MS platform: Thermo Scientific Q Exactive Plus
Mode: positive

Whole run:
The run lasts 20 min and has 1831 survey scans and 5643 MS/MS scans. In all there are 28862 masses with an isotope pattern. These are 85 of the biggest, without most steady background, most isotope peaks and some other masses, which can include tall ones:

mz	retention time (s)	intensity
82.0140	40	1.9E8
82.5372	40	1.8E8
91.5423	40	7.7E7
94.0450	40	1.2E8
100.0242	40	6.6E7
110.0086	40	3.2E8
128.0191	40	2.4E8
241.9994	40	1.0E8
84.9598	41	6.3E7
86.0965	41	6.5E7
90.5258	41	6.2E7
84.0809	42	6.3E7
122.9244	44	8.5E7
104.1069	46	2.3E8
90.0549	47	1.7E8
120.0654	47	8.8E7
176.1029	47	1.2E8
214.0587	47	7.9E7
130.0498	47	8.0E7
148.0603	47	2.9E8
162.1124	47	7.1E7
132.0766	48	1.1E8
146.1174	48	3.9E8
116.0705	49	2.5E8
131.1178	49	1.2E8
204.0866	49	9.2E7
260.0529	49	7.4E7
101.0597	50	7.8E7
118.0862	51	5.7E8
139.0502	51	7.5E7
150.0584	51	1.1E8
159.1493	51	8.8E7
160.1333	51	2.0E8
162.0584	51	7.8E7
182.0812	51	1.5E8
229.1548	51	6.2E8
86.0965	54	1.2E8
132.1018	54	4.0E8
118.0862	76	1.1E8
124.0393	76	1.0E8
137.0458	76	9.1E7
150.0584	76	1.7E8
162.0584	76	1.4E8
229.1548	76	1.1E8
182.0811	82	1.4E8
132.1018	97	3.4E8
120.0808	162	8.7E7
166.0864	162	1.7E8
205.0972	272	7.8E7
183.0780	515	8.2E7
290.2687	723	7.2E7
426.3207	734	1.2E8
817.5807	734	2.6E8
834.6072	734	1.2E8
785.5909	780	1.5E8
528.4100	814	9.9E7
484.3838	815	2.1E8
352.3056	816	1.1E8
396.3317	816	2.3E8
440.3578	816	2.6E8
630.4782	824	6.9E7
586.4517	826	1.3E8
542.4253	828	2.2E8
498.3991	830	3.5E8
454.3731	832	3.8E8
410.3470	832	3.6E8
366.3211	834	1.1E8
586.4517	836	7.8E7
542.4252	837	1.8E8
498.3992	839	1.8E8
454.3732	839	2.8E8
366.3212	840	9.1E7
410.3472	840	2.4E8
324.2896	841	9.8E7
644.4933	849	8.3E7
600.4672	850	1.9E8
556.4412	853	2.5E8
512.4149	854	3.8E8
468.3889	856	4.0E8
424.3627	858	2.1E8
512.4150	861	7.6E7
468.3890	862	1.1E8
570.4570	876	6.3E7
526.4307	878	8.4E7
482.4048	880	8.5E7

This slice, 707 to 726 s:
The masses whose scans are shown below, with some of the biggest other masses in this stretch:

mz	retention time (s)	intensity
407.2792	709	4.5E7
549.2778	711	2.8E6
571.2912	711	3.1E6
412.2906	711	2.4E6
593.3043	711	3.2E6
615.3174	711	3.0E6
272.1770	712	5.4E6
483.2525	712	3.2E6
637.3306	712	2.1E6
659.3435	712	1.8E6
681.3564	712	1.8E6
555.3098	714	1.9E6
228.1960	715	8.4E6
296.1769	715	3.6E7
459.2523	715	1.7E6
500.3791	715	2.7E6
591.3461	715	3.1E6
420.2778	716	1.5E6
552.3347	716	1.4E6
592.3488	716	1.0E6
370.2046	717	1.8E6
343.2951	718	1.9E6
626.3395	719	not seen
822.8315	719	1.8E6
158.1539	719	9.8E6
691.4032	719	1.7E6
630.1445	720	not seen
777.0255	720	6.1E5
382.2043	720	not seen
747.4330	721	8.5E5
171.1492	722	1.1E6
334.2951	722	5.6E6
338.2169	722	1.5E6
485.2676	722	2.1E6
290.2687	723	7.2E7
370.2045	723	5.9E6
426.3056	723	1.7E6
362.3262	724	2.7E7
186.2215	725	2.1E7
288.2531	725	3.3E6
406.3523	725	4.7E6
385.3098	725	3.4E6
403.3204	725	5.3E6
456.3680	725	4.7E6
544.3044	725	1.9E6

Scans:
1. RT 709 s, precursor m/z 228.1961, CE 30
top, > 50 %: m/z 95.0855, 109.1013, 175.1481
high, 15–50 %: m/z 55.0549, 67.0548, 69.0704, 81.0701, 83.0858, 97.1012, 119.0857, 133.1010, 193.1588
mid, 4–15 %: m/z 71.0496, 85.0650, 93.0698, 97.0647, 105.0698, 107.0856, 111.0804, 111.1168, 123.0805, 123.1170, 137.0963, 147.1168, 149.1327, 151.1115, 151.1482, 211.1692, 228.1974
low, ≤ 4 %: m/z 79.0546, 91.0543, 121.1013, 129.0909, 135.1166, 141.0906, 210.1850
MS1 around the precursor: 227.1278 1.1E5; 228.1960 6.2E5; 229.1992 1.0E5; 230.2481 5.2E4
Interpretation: Ion formula C13H26NO2+; adduct and structure open. (p = 1.00). Class: Fatty Acyls.
Peak formulas, by exact mass:
  m/z 228.1974 precursor
  m/z 211.1692 C13H23O2+ (loss of NH3)
  m/z 193.1588 C13H21O+ (loss of H2O + NH3)
  m/z 175.1481 C13H19+ (loss of 2 H2O + NH3)
  m/z 151.1482 C11H19+ (loss of C2H7NO2)
  m/z 151.1115 C10H15O+
  m/z 149.1327 C11H17+
  m/z 147.1168 C11H15+
  m/z 123.1170 C9H15+
  m/z 123.0805 C8H11O+
  m/z 119.0857 C9H11+
  m/z 111.1168 C8H15+
  m/z 111.0804 C7H11O+
  m/z 109.1013 C8H13+
  m/z 107.0856 C8H11+
  m/z 105.0698 C8H9+
  m/z 97.1012 C7H13+
  m/z 97.0647 C6H9O+
  m/z 95.0855 C7H11+
  m/z 93.0698 C7H9+
  m/z 85.0650 C5H9O+
  m/z 83.0858 C6H11+
  m/z 81.0701 C6H9+
  m/z 71.0496 C4H7O+
  m/z 69.0704 C5H9+
  m/z 67.0548 C5H7+
  m/z 55.0549 C4H7+

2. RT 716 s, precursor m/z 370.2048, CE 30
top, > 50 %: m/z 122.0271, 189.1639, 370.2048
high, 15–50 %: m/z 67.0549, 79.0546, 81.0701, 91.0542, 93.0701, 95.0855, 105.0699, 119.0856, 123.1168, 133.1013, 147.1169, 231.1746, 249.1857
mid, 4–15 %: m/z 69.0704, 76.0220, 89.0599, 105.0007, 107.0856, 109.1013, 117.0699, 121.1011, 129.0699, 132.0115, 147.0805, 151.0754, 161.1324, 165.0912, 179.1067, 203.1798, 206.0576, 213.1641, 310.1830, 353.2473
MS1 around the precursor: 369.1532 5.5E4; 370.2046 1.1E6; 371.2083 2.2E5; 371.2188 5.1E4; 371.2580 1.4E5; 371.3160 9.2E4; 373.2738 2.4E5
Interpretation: Ion C19H32NO4S+, likely [M+H]+ of C19H31NO4S; structure open. (p = 0.92).
Peak formulas, by exact mass:
  m/z 370.2048 precursor
  m/z 310.1830 C17H28NO2S+ (loss of C2H4O2)
  m/z 249.1857 C16H25O2+
  m/z 231.1746 C16H23O+
  m/z 213.1641 C16H21+
  m/z 203.1798 C15H23+
  m/z 189.1639 C14H21+
  m/z 179.1067 C11H15O2+
  m/z 165.0912 C10H13O2+
  m/z 161.1324 C12H17+
  m/z 151.0754 C9H11O2+
  m/z 147.1169 C11H15+
  m/z 147.0805 C10H11O+
  m/z 132.0115 C4H6NO2S+
  m/z 129.0699 C10H9+
  m/z 123.1168 C9H15+
  m/z 122.0271 C3H8NO2S+
  m/z 121.1011 C9H13+
  m/z 119.0856 C9H11+
  m/z 117.0699 C9H9+
  m/z 109.1013 C8H13+
  m/z 107.0856 C8H11+
  m/z 105.0699 C8H9+
  m/z 105.0007 C3H5O2S+
  m/z 95.0855 C7H11+
  m/z 93.0701 C7H9+
  m/z 91.0542 C7H7+
  m/z 81.0701 C6H9+
  m/z 79.0546 C6H7+
  m/z 76.0220 C2H6NS+
  m/z 69.0704 C5H9+
  m/z 67.0549 C5H7+
Possible structures for C19H31NO4S [M+H]+ (probability):
  CCCCCCCC=CC=CC=CC(CC(=O)O)SCC(N)C(=O)O (in silico) (14%)
  something else (86%)

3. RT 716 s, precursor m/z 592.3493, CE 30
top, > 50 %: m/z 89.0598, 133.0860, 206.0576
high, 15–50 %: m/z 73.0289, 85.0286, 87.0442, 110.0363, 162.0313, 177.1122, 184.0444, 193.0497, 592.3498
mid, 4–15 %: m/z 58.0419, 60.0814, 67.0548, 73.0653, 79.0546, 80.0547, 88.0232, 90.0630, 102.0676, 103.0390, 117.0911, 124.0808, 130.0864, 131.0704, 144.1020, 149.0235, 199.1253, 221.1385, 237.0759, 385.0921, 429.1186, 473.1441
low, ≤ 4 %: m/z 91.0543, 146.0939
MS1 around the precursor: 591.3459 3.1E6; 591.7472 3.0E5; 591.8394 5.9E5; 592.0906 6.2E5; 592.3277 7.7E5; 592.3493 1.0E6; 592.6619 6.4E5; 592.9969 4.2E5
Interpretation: Best ion formula, uncertain: C32H50NO9+. This spectrum alone may not be enough to confirm it. (p = 0.53) The spectrum may be mixed.
Peak formulas, by exact mass:
  m/z 592.3498 precursor
  m/z 237.0759 C12H13O5+
  m/z 206.0576 C11H10O4+•
  m/z 193.0497 C10H9O4+
  m/z 184.0444 C4H10NO7+
  m/z 162.0313 C9H6O3+•
  m/z 149.0235 C8H5O3+
  m/z 131.0704 C6H11O3+
  m/z 117.0911 C6H13O2+
  m/z 110.0363 C6H6O2+•
  m/z 103.0390 C4H7O3+
  m/z 87.0442 C4H7O2+
  m/z 85.0286 C4H5O2+
  m/z 79.0546 C6H7+
  m/z 73.0653 C4H9O+
  m/z 73.0289 C3H5O2+
  m/z 67.0548 C5H7+

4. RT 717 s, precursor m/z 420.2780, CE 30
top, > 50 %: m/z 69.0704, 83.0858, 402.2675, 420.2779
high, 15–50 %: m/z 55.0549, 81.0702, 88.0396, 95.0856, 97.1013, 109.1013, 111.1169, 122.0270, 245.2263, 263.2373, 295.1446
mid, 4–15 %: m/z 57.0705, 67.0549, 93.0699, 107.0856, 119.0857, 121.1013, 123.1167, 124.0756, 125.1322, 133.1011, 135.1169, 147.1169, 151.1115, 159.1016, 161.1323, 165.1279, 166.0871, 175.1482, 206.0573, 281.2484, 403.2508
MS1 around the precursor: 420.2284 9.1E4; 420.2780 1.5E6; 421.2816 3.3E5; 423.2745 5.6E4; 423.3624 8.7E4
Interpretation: Ion C21H42NO5S+, likely [M+H]+ of C21H41NO5S; structure open. (p = 0.99).
Peak formulas, by exact mass:
  m/z 420.2779 precursor
  m/z 403.2508 C21H39O5S+ (loss of NH3)
  m/z 402.2675 C21H40NO4S+ (loss of H2O)
  m/z 281.2484 C18H33O2+
  m/z 263.2373 C18H31O+
  m/z 245.2263 C18H29+
  m/z 175.1482 C13H19+
  m/z 166.0871 C9H12NO2+
  m/z 165.1279 C11H17O+
  m/z 161.1323 C12H17+
  m/z 159.1016 C8H15O3+
  m/z 151.1115 C10H15O+
  m/z 147.1169 C11H15+
  m/z 135.1169 C10H15+
  m/z 125.1322 C9H17+
  m/z 124.0756 C7H10NO+
  m/z 123.1167 C9H15+
  m/z 122.0270 C3H8NO2S+
  m/z 121.1013 C9H13+
  m/z 119.0857 C9H11+
  m/z 111.1169 C8H15+
  m/z 109.1013 C8H13+
  m/z 107.0856 C8H11+
  m/z 97.1013 C7H13+
  m/z 95.0856 C7H11+
  m/z 93.0699 C7H9+
  m/z 88.0396 C3H6NO2+
  m/z 83.0858 C6H11+
  m/z 81.0702 C6H9+
  m/z 69.0704 C5H9+
  m/z 67.0549 C5H7+
  m/z 57.0705 C4H9+
  m/z 55.0549 C4H7+

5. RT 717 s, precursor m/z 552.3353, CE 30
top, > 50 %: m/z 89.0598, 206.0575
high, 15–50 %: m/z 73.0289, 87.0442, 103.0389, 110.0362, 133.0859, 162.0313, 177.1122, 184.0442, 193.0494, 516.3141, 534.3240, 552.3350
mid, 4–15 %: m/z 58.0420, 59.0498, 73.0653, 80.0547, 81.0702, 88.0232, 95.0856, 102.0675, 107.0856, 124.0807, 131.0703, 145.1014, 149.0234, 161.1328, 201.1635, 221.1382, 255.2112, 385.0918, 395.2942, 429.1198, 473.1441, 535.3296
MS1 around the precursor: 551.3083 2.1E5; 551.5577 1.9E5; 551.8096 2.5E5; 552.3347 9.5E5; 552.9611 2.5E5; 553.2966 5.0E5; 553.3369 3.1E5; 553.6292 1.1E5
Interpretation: Formula candidates: C30H50NO6S+, score 0.39. By mass alone: 161.1328 C12H17+, 131.0703 C6H11O3+, 107.0856 C8H11+, 103.0389 C4H7O3+, 95.0856 C7H11+, 89.0598 C4H9O2+, 87.0442 C4H7O2+, 81.0702 C6H9+, 73.0653 C4H9O+, 73.0289 C3H5O2+, 59.0498 C3H7O+. The spectrum may be mixed.

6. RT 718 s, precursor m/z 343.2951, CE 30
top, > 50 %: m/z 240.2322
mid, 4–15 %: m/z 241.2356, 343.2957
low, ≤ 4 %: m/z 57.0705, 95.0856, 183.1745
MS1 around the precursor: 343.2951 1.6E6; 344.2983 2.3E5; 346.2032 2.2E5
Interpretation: [M]+, C19H39N2O3, CCCCCCCCCCCC(=O)NCCC[N+](C)(C)CC(=O)O, Lauramidopropyl betaine [level 2] The spectrum does not place double bonds or branches.
Peak formulas, by exact mass:
  m/z 343.2957 precursor
  m/z 240.2322 C15H30NO+
  m/z 95.0856 C7H11+
  m/z 57.0705 C4H9+

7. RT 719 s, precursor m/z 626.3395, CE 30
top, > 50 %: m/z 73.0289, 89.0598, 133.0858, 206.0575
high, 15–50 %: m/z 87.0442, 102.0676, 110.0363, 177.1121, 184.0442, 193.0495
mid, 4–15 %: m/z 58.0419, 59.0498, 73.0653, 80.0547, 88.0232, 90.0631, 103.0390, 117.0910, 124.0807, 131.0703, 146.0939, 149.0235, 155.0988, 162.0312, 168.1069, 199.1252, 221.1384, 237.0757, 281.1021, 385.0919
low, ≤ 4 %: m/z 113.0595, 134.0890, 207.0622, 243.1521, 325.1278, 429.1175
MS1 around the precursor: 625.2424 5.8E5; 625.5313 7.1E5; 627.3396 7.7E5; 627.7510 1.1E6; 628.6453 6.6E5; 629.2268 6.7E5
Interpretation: Ion C28H52NO14+, likely [M+NH4]+ of C28H48O14; structure open. (p = 0.91).
Peak formulas, by exact mass:
  m/z 281.1021 C14H17O6+
  m/z 237.0757 C12H13O5+
  m/z 221.1384 C10H21O5+
  m/z 206.0575 C11H10O4+•
  m/z 193.0495 C10H9O4+
  m/z 177.1121 C8H17O4+
  m/z 162.0312 C9H6O3+•
  m/z 149.0235 C8H5O3+
  m/z 131.0703 C6H11O3+
  m/z 117.0910 C6H13O2+
  m/z 110.0363 C6H6O2+•
  m/z 103.0390 C4H7O3+
  m/z 89.0598 C4H9O2+
  m/z 87.0442 C4H7O2+
  m/z 73.0653 C4H9O+
  m/z 73.0289 C3H5O2+
  m/z 59.0498 C3H7O+

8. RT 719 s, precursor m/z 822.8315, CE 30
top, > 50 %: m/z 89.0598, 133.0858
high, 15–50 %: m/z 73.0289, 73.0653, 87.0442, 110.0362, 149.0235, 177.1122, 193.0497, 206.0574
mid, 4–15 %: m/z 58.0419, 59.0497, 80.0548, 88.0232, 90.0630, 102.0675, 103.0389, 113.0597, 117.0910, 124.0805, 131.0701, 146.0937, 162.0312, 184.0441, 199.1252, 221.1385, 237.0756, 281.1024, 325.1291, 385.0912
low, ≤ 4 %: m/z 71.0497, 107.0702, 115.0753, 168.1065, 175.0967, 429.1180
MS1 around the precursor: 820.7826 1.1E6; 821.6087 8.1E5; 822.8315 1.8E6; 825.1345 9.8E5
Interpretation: By mass alone: 131.0701 C6H11O3+, 117.0910 C6H13O2+, 113.0597 C6H9O2+, 103.0389 C4H7O3+, 89.0598 C4H9O2+, 87.0442 C4H7O2+, 73.0653 C4H9O+, 73.0289 C3H5O2+, 59.0497 C3H7O+.

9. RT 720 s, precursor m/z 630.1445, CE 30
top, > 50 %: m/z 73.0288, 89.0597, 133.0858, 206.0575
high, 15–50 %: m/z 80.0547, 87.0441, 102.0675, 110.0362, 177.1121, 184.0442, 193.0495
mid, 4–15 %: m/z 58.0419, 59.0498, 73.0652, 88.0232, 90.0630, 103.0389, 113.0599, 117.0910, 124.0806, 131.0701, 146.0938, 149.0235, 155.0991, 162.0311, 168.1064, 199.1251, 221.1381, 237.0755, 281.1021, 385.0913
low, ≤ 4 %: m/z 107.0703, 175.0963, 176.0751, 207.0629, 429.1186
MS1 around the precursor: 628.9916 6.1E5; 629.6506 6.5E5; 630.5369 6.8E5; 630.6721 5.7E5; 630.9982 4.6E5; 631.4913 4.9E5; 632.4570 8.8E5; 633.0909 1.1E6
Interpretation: Formula candidates: C29H28NO15+, score 0.52. If C29H28NO15+: fragment formulas: 385.0913 C20H17O8+, 281.1021 C14H17O6+, 237.0755 C12H13O5+, 193.0495 C10H9O4+, 177.1121 C8H17O4+, 149.0235 C8H5O3+, 131.0701 C6H11O3+, 117.0910 C6H13O2+, 113.0599 C6H9O2+, 103.0389 C4H7O3+, 89.0597 C4H9O2+, 87.0441 C4H7O2+, 73.0652 C4H9O+, 73.0288 C3H5O2+, 59.0498 C3H7O+.

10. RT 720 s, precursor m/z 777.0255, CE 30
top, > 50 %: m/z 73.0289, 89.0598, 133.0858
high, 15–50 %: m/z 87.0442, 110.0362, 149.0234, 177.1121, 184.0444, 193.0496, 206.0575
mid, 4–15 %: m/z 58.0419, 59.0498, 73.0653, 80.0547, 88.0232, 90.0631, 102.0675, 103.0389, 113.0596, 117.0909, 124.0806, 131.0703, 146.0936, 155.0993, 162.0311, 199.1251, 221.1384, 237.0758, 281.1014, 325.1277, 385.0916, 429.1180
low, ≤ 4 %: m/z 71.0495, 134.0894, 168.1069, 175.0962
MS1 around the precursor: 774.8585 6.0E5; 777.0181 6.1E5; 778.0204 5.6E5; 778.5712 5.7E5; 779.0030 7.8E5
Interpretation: By mass alone: 131.0703 C6H11O3+, 117.0909 C6H13O2+, 113.0596 C6H9O2+, 103.0389 C4H7O3+, 89.0598 C4H9O2+, 87.0442 C4H7O2+, 73.0653 C4H9O+, 73.0289 C3H5O2+, 59.0498 C3H7O+.

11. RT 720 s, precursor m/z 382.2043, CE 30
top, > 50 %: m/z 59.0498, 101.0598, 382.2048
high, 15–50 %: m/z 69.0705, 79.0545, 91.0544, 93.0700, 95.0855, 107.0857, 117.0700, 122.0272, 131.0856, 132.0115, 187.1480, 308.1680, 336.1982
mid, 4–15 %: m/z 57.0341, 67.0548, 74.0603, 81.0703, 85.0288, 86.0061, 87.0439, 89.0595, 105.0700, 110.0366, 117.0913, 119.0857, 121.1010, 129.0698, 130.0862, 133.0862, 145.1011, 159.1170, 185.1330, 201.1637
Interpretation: Best ion formula, uncertain: C20H32NO4S+. (p = 0.55).
Peak formulas, by exact mass:
  m/z 382.2048 precursor
  m/z 336.1982 C19H30NO2S+ (loss of CH2O2)
  m/z 308.1680 C17H26NO2S+ (loss of C3H6O2)
  m/z 201.1637 C15H21+
  m/z 187.1480 C14H19+
  m/z 185.1330 C14H17+
  m/z 159.1170 C12H15+
  m/z 145.1011 C11H13+
  m/z 132.0115 C4H6NO2S+
  m/z 131.0856 C10H11+
  m/z 130.0862 C6H12NO2+
  m/z 129.0698 C10H9+
  m/z 122.0272 C3H8NO2S+
  m/z 121.1010 C9H13+
  m/z 119.0857 C9H11+
  m/z 117.0913 C6H13O2+
  m/z 117.0700 C9H9+
  m/z 110.0366 C6H6O2+•
  m/z 107.0857 C8H11+
  m/z 105.0700 C8H9+
  m/z 101.0598 C5H9O2+
  m/z 95.0855 C7H11+
  m/z 93.0700 C7H9+
  m/z 91.0544 C7H7+
  m/z 87.0439 C4H7O2+
  m/z 86.0061 C3H4NS+
  m/z 85.0288 C4H5O2+
  m/z 81.0703 C6H9+
  m/z 79.0545 C6H7+
  m/z 74.0603 C3H8NO+
  m/z 69.0705 C5H9+
  m/z 67.0548 C5H7+
  m/z 59.0498 C3H7O+
  m/z 57.0341 C3H5O+

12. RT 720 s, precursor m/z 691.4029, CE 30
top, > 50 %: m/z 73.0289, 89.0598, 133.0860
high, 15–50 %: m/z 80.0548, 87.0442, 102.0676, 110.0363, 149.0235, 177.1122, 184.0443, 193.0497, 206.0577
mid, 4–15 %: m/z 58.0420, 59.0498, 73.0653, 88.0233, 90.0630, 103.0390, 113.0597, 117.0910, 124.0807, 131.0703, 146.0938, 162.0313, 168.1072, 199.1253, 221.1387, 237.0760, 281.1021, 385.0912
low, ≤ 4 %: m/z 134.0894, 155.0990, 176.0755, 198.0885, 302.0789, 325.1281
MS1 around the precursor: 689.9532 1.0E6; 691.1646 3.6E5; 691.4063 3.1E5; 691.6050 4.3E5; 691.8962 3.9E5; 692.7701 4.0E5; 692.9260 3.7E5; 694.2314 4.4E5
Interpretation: Formula candidates: C36H60NaO11+, score 0.15. By mass alone: 131.0703 C6H11O3+, 117.0910 C6H13O2+, 103.0390 C4H7O3+, 89.0598 C4H9O2+, 87.0442 C4H7O2+, 73.0653 C4H9O+, 73.0289 C3H5O2+, 59.0498 C3H7O+. The spectrum may be mixed.

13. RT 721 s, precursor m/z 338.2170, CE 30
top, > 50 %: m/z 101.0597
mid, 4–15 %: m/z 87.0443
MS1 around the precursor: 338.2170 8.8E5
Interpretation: Best ion formula, uncertain: C15H32NO7+. (p = 0.63).
Peak formulas, by exact mass:
  m/z 101.0597 C5H9O2+
  m/z 87.0443 C4H7O2+
Possible structures for C15H28O7 [M+NH4]+ (probability):
  2-[2-[2-(2-acetyloxypropoxy)propoxy]propoxy]ethyl acetate, CC(=O)OCCOCC(C)OCC(C)OCC(C)OC(C)=O (15%)
  something else (85%)

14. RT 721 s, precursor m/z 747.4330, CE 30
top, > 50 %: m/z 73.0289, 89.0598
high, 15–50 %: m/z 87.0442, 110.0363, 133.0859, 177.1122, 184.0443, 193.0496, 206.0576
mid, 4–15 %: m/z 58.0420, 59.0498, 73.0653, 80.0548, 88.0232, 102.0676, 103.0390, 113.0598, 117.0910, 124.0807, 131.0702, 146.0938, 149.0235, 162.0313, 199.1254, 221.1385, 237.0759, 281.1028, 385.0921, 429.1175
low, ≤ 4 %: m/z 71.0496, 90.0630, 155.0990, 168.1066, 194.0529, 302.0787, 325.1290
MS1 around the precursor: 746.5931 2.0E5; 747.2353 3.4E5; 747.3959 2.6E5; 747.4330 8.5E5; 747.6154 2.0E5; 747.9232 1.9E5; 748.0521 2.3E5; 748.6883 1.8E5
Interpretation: Formula candidates: C41H63O12+, score 0.24. By mass alone: 131.0702 C6H11O3+, 117.0910 C6H13O2+, 113.0598 C6H9O2+, 103.0390 C4H7O3+, 89.0598 C4H9O2+, 87.0442 C4H7O2+, 73.0653 C4H9O+, 73.0289 C3H5O2+, 59.0498 C3H7O+. The spectrum may be mixed.

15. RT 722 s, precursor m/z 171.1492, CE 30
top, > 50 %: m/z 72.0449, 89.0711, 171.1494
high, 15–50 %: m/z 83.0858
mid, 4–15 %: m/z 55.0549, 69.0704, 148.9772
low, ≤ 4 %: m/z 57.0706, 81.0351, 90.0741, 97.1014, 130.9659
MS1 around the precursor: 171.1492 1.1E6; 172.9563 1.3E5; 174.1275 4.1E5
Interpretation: Ion C9H19N2O+, likely [M+H]+ of C9H18N2O; structure open. (p = 0.89).
Peak formulas, by exact mass:
  m/z 171.1494 precursor
  m/z 89.0711 C3H9N2O+ (loss of C6H10)
  m/z 83.0858 C6H11+ (loss of C3H8N2O)
  m/z 72.0449 C3H6NO+ (loss of C6H13N)
  m/z 69.0704 C5H9+
  m/z 57.0706 C4H9+
  m/z 55.0549 C4H7+
Possible structures for C9H18N2O [M+H]+ (probability):
  3-Cyclohexyl-1,1-dimethylurea, CN(C)C(=O)NC1CCCCC1 (28%)
  something else (72%)

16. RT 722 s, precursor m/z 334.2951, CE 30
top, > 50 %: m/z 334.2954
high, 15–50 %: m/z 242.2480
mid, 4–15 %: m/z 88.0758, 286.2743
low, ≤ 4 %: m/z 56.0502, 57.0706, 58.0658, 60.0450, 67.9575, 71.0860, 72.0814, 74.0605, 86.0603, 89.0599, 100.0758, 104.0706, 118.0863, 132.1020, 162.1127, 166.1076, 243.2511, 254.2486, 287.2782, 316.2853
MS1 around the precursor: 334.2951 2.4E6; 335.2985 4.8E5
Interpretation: Ion formula C18H40NO4+; adduct and structure open. (p = 0.99).
Peak formulas, by exact mass:
  m/z 334.2954 precursor
  m/z 316.2853 C18H38NO3+ (loss of H2O)
  m/z 286.2743 C17H36NO2+ (loss of CH4O2)
  m/z 242.2480 C15H32NO+ (loss of C3H8O3)
  m/z 166.1076 C6H16NO4+
  m/z 162.1127 C7H16NO3+
  m/z 132.1020 C6H14NO2+
  m/z 104.0706 C4H10NO2+
  m/z 88.0758 C4H10NO+
  m/z 86.0603 C4H8NO+
  m/z 74.0605 C3H8NO+
  m/z 71.0860 C5H11+
  m/z 58.0658 C3H8N+
  m/z 57.0706 C4H9+
  m/z 56.0502 C3H6N+

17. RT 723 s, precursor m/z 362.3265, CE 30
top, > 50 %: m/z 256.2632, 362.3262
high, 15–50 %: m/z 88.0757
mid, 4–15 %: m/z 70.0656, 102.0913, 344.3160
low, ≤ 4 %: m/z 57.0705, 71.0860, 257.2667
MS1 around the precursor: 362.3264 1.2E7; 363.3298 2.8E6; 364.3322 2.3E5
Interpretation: Ion C20H44NO4+, likely [M+H]+ of C20H43NO4; structure open. (p = 0.98).
Peak formulas, by exact mass:
  m/z 362.3262 precursor
  m/z 344.3160 C20H42NO3+ (loss of H2O)
  m/z 256.2632 C16H34NO+
  m/z 102.0913 C5H12NO+
  m/z 88.0757 C4H10NO+
  m/z 70.0656 C4H8N+
  m/z 57.0705 C4H9+
Possible structures for C20H43NO4 [M+H]+ (probability):
  CCCCCCCCCCCCN(CCO)CCOCCOCCO (in silico) (15%)
  CCCCCCCCCCCCN(CCOCCO)CCOCCO (6%)
  something else (79%)

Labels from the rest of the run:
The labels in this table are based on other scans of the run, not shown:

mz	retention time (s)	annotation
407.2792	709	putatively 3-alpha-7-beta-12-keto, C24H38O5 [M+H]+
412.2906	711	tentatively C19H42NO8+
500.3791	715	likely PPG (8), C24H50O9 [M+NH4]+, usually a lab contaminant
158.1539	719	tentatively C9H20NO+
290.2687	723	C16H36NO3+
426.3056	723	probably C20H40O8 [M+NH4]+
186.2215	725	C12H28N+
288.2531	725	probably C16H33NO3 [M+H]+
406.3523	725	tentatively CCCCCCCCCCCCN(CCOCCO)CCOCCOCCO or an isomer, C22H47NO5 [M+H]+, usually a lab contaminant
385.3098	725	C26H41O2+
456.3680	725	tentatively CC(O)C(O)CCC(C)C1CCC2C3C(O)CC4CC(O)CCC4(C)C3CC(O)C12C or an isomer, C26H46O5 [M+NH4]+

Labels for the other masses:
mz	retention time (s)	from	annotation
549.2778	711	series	probably a PEG-type polymer or detergent, one of a series 44.026 Da apart in neutral mass
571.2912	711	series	probably a PEG-type polymer or detergent, one of a series 44.026 Da apart in neutral mass
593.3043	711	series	probably a PEG-type polymer or detergent, one of a series 44.026 Da apart in neutral mass
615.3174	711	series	probably a PEG-type polymer or detergent, one of a series 44.026 Da apart in neutral mass
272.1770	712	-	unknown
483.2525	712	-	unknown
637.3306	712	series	probably a PEG-type polymer or detergent, one of a series 44.026 Da apart in neutral mass
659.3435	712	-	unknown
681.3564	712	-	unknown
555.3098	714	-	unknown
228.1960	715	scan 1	C13H26NO2+
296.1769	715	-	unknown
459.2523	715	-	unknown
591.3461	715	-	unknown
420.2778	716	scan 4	probably C21H41NO5S [M+H]+
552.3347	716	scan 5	unknown
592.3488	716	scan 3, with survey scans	probably an isotope peak of 591.3461, and not the ion that its scan alone suggests
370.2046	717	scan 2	probably C19H31NO4S [M+H]+
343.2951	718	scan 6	putatively Lauramidopropyl betaine or an isomer, C19H39N2O3 [M]+, usually a lab contaminant
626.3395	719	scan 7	probably C28H48O14 [M+NH4]+ (not in the survey scan, so doubtful)
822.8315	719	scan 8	unknown
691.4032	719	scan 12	unknown
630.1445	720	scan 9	unknown
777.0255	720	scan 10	unknown
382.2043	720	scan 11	tentatively C20H32NO4S+ (not in the survey scan, so doubtful)
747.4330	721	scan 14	unknown
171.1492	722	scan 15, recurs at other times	probably C9H18N2O [M+H]+ (perhaps background, or a peak's tail)
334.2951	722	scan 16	C18H40NO4+
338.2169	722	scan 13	tentatively C15H32NO7+
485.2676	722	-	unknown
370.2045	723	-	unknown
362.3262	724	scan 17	probably C20H43NO4 [M+H]+
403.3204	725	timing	probably [M+H-2H2O]+ of the molecule that gives 456.3680 (C26H46O5)
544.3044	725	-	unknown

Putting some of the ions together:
- At 725 s, 2 masses probably come from one molecule, tentatively CC(O)C(O)CCC(C)C1CCC2C3C(O)CC4CC(O)CCC4(C)C3CC(O)C12C or an isomer (C26H46O5): 456.3680 [M+NH4]+ and 403.3204 [M+H-2H2O]+.